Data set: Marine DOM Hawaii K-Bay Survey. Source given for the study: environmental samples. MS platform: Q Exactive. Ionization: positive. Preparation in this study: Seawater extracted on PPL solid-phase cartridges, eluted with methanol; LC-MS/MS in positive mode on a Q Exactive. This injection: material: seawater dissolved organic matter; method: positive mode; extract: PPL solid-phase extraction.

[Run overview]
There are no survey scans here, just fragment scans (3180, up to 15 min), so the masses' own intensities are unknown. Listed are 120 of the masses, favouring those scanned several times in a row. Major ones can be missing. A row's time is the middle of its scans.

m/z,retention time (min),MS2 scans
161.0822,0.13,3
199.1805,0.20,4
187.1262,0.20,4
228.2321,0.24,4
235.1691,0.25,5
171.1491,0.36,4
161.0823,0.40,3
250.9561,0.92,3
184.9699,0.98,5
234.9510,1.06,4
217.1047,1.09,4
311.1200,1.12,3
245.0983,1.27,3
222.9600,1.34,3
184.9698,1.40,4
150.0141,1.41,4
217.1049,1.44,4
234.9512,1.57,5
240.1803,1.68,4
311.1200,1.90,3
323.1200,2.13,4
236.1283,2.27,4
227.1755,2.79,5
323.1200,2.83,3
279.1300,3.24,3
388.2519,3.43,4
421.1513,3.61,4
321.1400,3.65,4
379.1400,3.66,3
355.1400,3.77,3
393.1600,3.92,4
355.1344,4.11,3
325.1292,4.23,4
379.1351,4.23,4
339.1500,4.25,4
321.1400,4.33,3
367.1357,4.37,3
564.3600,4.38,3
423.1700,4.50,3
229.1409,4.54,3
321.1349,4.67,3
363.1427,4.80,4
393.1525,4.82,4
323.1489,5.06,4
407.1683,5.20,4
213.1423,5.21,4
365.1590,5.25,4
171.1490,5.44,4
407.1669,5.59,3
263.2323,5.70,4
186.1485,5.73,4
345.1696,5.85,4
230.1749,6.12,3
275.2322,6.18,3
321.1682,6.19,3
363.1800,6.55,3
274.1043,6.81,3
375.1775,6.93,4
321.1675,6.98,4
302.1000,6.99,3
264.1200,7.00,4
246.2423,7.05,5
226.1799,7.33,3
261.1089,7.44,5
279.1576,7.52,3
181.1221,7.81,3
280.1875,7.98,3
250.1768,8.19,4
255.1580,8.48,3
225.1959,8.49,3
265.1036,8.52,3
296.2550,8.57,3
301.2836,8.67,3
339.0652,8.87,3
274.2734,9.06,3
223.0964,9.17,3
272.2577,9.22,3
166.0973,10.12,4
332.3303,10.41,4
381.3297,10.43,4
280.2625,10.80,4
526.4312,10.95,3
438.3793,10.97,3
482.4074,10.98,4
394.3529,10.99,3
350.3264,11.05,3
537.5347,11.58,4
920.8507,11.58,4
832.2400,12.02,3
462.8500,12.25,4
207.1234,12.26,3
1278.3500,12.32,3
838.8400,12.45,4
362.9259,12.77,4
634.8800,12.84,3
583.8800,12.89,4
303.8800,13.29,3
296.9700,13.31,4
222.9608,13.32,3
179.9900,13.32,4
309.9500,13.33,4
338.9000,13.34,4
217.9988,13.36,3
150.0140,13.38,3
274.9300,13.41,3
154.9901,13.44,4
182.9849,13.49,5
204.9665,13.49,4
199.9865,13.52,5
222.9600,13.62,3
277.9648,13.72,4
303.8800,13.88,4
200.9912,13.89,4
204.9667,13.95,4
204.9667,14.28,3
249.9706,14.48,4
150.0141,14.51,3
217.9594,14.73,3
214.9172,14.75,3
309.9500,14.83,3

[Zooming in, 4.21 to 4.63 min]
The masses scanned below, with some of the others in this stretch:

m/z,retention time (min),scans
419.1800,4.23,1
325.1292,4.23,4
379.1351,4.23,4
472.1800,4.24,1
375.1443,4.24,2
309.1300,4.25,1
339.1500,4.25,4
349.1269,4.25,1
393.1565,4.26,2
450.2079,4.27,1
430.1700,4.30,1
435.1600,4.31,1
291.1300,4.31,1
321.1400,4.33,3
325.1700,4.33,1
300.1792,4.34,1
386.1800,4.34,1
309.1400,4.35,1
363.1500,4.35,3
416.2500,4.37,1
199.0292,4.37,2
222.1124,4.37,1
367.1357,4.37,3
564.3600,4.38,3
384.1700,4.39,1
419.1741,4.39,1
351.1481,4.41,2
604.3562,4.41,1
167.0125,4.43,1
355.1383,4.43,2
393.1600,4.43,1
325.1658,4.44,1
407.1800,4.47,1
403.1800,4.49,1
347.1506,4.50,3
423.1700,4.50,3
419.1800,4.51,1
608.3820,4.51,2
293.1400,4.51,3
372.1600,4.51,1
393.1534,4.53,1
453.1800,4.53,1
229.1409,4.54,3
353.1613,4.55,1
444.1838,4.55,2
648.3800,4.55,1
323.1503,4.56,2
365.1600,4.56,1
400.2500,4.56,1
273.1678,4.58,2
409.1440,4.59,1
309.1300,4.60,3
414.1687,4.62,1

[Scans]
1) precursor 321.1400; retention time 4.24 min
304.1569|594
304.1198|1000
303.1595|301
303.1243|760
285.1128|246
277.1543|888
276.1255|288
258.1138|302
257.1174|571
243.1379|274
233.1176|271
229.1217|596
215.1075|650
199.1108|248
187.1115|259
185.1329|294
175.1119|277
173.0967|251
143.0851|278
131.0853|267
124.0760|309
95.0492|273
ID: Low-mass fragments fit 143.0851 C11H11+, 131.0853 C10H11+, 124.0760 C7H10NO+, 95.0492 C6H7O+.

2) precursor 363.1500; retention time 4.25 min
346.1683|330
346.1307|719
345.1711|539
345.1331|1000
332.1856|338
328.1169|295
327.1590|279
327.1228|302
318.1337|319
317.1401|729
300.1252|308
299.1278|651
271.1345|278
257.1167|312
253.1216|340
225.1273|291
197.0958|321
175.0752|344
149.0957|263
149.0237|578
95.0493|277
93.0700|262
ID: Low-mass fragments fit 95.0493 C6H7O+, 93.0700 C7H9+.

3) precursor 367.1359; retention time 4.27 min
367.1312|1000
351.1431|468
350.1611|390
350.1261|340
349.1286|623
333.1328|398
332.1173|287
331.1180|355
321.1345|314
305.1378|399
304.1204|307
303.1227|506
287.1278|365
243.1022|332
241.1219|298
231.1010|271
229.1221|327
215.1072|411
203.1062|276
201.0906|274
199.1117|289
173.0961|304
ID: Unknown.

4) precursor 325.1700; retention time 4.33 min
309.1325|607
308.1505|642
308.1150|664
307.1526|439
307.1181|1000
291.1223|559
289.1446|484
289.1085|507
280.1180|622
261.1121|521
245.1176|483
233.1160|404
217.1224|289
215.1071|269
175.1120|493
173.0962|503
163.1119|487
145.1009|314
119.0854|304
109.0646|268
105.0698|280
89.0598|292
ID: Low-mass fragments fit 145.1009 C11H13+, 119.0854 C9H11+, 105.0698 C8H9+, 89.0598 C4H9O2+.

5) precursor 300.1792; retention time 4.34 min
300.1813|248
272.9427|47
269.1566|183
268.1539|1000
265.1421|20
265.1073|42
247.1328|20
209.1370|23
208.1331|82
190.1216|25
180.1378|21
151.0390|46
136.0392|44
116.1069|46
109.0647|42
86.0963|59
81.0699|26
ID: Ion formula probably C15H26NO5+. This scan alone may not settle the call. Confidence 0.84.
Assigned peaks:
86.0963 C5H12N+
109.0647 C7H9O+ loss of C8H17NO4
116.1069 C6H14NO+ loss of C9H12O4
136.0392 C7H6NO2+
151.0390 C8H7O3+
208.1331 C12H18NO2+ loss of C3H8O3
268.1539 C14H22NO4+ loss of CH4O
300.1813 C15H26NO5+ (precursor)

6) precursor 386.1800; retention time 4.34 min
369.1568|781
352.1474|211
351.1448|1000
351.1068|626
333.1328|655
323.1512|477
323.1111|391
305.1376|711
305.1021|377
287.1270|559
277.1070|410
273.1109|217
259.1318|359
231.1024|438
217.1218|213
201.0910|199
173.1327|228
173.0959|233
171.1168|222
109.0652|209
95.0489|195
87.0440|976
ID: Likely formula C18H24O8 ([M+NH4]+, ion C18H28NO8+). Confidence 0.95.
Assigned peaks:
87.0440 C4H7O2+
95.0489 C6H7O+
109.0652 C7H9O+
171.1168 C13H15+
173.0959 C12H13O+
173.1327 C13H17+
201.0910 C13H13O2+
217.1218 C14H17O2+ loss of C4H11NO6
259.1318 C16H19O3+
273.1109 C16H17O4+
277.1070 C15H17O5+
287.1270 C17H19O4+
305.1021 C16H17O6+
305.1376 C17H21O5+
323.1111 C16H19O7+
333.1328 C18H21O6+ loss of 2 H2O + NH3
351.1448 C18H23O7+ loss of H2O + NH3

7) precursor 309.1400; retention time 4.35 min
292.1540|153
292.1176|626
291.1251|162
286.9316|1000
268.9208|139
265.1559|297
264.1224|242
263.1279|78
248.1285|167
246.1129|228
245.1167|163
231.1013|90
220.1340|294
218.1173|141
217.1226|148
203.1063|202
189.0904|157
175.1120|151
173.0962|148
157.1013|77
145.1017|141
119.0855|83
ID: Low-mass fragments fit 157.1013 C12H13+, 145.1017 C11H13+, 119.0855 C9H11+.

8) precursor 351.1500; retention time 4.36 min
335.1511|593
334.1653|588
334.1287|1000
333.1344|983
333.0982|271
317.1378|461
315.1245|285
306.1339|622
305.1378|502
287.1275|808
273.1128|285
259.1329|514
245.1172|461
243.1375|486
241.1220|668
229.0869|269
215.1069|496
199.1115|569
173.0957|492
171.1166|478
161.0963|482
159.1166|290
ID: Probably not a sample metabolite as such: calcium adduct ion, CaC12H29N3O4S+. Confidence 0.56.

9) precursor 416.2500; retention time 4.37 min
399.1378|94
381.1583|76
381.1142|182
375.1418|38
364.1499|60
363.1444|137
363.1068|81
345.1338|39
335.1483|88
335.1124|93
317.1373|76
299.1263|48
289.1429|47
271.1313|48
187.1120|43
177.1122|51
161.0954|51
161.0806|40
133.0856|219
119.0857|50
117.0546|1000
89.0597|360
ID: Tentatively COC(=O)COCCOCCOCCOCCOCCOCCOCCO or a related isomer (C17H34O10, [M+NH4]+). Confidence 0.52. Class: Carboxylic acids and derivatives.
Assigned peaks:
89.0597 C4H9O2+
117.0546 C5H9O3+
119.0857 C9H11+
133.0856 C6H13O3+
161.0954 C11H13O+
177.1122 C8H17O4+
187.1120 C13H15O+
Candidates for C17H34O10 [M+NH4]+, with the chance of each:
COC(=O)COCCOCCOCCOCCOCCOCCOCCO: 0.38
not listed: 0.62

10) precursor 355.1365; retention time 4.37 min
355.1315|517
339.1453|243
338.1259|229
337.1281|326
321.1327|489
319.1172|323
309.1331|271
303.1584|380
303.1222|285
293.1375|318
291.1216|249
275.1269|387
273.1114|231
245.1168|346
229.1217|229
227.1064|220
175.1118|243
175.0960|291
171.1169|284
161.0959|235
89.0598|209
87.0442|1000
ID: Reads as metal adduct ion. Confidence 0.53.

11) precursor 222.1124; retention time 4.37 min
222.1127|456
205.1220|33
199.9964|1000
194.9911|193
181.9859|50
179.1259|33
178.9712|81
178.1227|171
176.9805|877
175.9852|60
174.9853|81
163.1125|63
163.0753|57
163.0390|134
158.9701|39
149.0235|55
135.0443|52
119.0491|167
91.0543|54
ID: Ion formula probably C12H16NO3+. This scan alone may not settle the call. Much of the strong signal is not assigned to this ion.

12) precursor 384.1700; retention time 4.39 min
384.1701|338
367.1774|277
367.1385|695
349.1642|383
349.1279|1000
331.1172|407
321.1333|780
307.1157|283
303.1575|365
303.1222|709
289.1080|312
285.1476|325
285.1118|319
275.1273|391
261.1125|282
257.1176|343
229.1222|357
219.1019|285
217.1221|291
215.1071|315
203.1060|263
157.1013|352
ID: Reads as metal adduct ion. Confidence 0.78.

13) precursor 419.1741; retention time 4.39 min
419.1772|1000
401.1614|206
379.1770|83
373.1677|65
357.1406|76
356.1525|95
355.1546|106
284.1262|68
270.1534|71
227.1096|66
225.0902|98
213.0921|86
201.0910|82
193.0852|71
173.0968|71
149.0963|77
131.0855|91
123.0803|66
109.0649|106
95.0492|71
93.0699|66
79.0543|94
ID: Low-mass fragments fit 149.0963 C10H13O+, 131.0855 C10H11+, 109.0649 C7H9O+, 95.0492 C6H7O+, 93.0699 C7H9+, 79.0543 C6H7+.

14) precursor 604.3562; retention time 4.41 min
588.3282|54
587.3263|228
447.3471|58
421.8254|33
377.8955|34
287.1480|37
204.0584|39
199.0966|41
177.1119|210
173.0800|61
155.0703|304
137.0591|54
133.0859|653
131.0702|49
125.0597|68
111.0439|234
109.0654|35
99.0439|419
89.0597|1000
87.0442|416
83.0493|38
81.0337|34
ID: Likely formula C26H50O14 ([M+NH4]+, ion C26H54NO14+). Confidence 0.95.
Assigned peaks:
87.0442 C4H7O2+
89.0597 C4H9O2+
99.0439 C5H7O2+
111.0439 C6H7O2+
125.0597 C7H9O2+
131.0702 C6H11O3+
133.0859 C6H13O3+
137.0591 C8H9O2+
155.0703 C8H11O3+
173.0800 C8H13O4+
177.1119 C8H17O4+
199.0966 C10H15O4+
587.3263 C26H51O14+ loss of NH3

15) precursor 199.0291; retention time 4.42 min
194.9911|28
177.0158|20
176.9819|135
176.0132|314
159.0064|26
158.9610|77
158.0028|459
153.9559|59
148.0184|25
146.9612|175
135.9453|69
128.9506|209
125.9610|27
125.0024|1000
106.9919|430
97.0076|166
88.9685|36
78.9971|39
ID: Reads as inorganic or metal-containing ion. This scan alone may not settle the call. Confidence 0.78.

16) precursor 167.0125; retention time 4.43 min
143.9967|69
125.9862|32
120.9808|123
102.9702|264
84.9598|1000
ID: Reads as inorganic or metal-containing ion. Confidence 0.80.

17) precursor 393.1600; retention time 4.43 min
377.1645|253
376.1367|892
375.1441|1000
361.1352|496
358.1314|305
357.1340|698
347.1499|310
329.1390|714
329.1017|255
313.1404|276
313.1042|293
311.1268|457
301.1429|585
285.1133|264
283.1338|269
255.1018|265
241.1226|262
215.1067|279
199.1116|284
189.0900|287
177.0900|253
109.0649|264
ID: Mass differences fit CH4O to 361.1352. Low-mass fragments fit 109.0649 C7H9O+.

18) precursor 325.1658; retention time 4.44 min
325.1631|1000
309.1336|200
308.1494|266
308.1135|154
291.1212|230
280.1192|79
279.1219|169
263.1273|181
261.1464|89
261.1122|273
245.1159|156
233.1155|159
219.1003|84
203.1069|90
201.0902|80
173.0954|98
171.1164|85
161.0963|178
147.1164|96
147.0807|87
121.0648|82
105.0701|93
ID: Low-mass fragments fit 171.1164 C13H15+, 147.1164 C11H15+, 121.0648 C8H9O+, 105.0701 C8H9+.

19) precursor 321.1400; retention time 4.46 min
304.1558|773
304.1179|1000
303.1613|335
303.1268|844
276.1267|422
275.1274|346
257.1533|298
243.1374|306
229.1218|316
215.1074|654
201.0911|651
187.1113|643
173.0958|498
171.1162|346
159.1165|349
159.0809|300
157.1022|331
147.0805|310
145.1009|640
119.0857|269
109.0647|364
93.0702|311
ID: Reads as metal adduct ion. Confidence 0.56.

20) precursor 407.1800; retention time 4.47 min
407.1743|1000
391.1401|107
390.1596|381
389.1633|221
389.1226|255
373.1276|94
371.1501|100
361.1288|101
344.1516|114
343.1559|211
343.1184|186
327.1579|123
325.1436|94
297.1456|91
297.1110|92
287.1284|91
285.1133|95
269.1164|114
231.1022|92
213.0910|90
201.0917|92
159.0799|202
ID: Unknown.

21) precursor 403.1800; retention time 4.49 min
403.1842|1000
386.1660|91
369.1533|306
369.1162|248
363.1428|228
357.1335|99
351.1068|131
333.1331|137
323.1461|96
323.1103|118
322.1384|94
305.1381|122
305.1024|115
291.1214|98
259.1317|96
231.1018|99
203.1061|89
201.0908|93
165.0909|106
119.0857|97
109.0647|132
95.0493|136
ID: Low-mass fragments fit 119.0857 C9H11+, 95.0493 C6H7O+.

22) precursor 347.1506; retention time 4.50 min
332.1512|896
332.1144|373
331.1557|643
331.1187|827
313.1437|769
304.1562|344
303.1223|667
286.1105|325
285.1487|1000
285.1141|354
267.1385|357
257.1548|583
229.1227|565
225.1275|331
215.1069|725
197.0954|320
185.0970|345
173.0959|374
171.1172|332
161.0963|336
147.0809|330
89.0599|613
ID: Low-mass fragments fit 171.1172 C13H15+, 89.0599 C4H9O2+.

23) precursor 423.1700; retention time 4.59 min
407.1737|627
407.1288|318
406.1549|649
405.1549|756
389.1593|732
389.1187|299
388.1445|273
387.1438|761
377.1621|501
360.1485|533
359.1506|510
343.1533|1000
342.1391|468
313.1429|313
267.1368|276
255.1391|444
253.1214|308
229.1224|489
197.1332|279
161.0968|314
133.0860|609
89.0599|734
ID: Low-mass fragments fit 133.0860 C6H13O3+, 89.0599 C4H9O2+.

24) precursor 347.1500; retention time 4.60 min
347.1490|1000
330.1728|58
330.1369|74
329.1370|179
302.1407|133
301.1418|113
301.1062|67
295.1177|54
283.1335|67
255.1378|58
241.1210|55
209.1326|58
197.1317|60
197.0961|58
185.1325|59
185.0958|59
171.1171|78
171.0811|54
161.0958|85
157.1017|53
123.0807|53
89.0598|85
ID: Mass differences fit CH2O2 + H2O to 283.1335. Low-mass fragments fit 171.1171 C13H15+, 157.1017 C12H13+, 123.0807 C8H11O+, 89.0598 C4H9O2+.

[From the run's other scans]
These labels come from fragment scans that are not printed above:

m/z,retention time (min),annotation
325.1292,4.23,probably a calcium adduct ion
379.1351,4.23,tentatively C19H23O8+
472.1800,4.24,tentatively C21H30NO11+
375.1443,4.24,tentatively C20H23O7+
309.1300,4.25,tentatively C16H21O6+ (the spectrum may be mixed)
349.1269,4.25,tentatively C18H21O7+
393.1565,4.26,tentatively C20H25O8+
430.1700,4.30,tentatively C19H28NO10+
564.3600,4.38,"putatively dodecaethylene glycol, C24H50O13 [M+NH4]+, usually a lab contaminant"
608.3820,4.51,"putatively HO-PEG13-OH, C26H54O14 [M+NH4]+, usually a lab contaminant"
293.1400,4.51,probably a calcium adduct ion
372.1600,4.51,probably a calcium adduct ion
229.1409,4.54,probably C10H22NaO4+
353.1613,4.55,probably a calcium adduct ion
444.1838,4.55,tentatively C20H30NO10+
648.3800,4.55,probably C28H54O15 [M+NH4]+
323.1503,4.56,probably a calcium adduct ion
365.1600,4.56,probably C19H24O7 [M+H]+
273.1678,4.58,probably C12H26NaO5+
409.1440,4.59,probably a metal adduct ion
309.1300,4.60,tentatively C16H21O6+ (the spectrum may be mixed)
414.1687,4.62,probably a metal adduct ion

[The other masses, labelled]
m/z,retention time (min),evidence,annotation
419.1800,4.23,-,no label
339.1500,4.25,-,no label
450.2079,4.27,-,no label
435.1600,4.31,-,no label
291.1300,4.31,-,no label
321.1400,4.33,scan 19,probably a metal adduct ion
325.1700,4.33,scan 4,no label
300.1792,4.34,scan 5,tentatively C15H26NO5+
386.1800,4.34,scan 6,probably C18H24O8 [M+NH4]+
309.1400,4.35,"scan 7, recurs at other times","no label (perhaps background, or a peak's tail)"
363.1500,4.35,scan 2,no label
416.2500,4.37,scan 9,"tentatively COC(=O)COCCOCCOCCOCCOCCOCCOCCO or an isomer, C17H34O10 [M+NH4]+, usually a lab contaminant"
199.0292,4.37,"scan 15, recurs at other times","probably an inorganic or metal-containing ion (perhaps background, or a peak's tail)"
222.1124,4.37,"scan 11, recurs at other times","tentatively C12H16NO3+ (the spectrum may be mixed) (perhaps background, or a peak's tail)"
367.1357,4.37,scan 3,no label
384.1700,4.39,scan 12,probably a metal adduct ion
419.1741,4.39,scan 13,no label
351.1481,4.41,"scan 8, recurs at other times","probably a calcium adduct ion (perhaps background, or a peak's tail)"
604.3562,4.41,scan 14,probably C26H50O14 [M+NH4]+
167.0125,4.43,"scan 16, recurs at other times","probably an inorganic or metal-containing ion (perhaps background, or a peak's tail)"
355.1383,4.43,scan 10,probably a metal adduct ion
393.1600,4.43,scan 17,no label
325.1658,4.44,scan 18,no label
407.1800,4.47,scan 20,no label
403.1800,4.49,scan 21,no label
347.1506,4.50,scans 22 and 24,no label
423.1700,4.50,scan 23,no label
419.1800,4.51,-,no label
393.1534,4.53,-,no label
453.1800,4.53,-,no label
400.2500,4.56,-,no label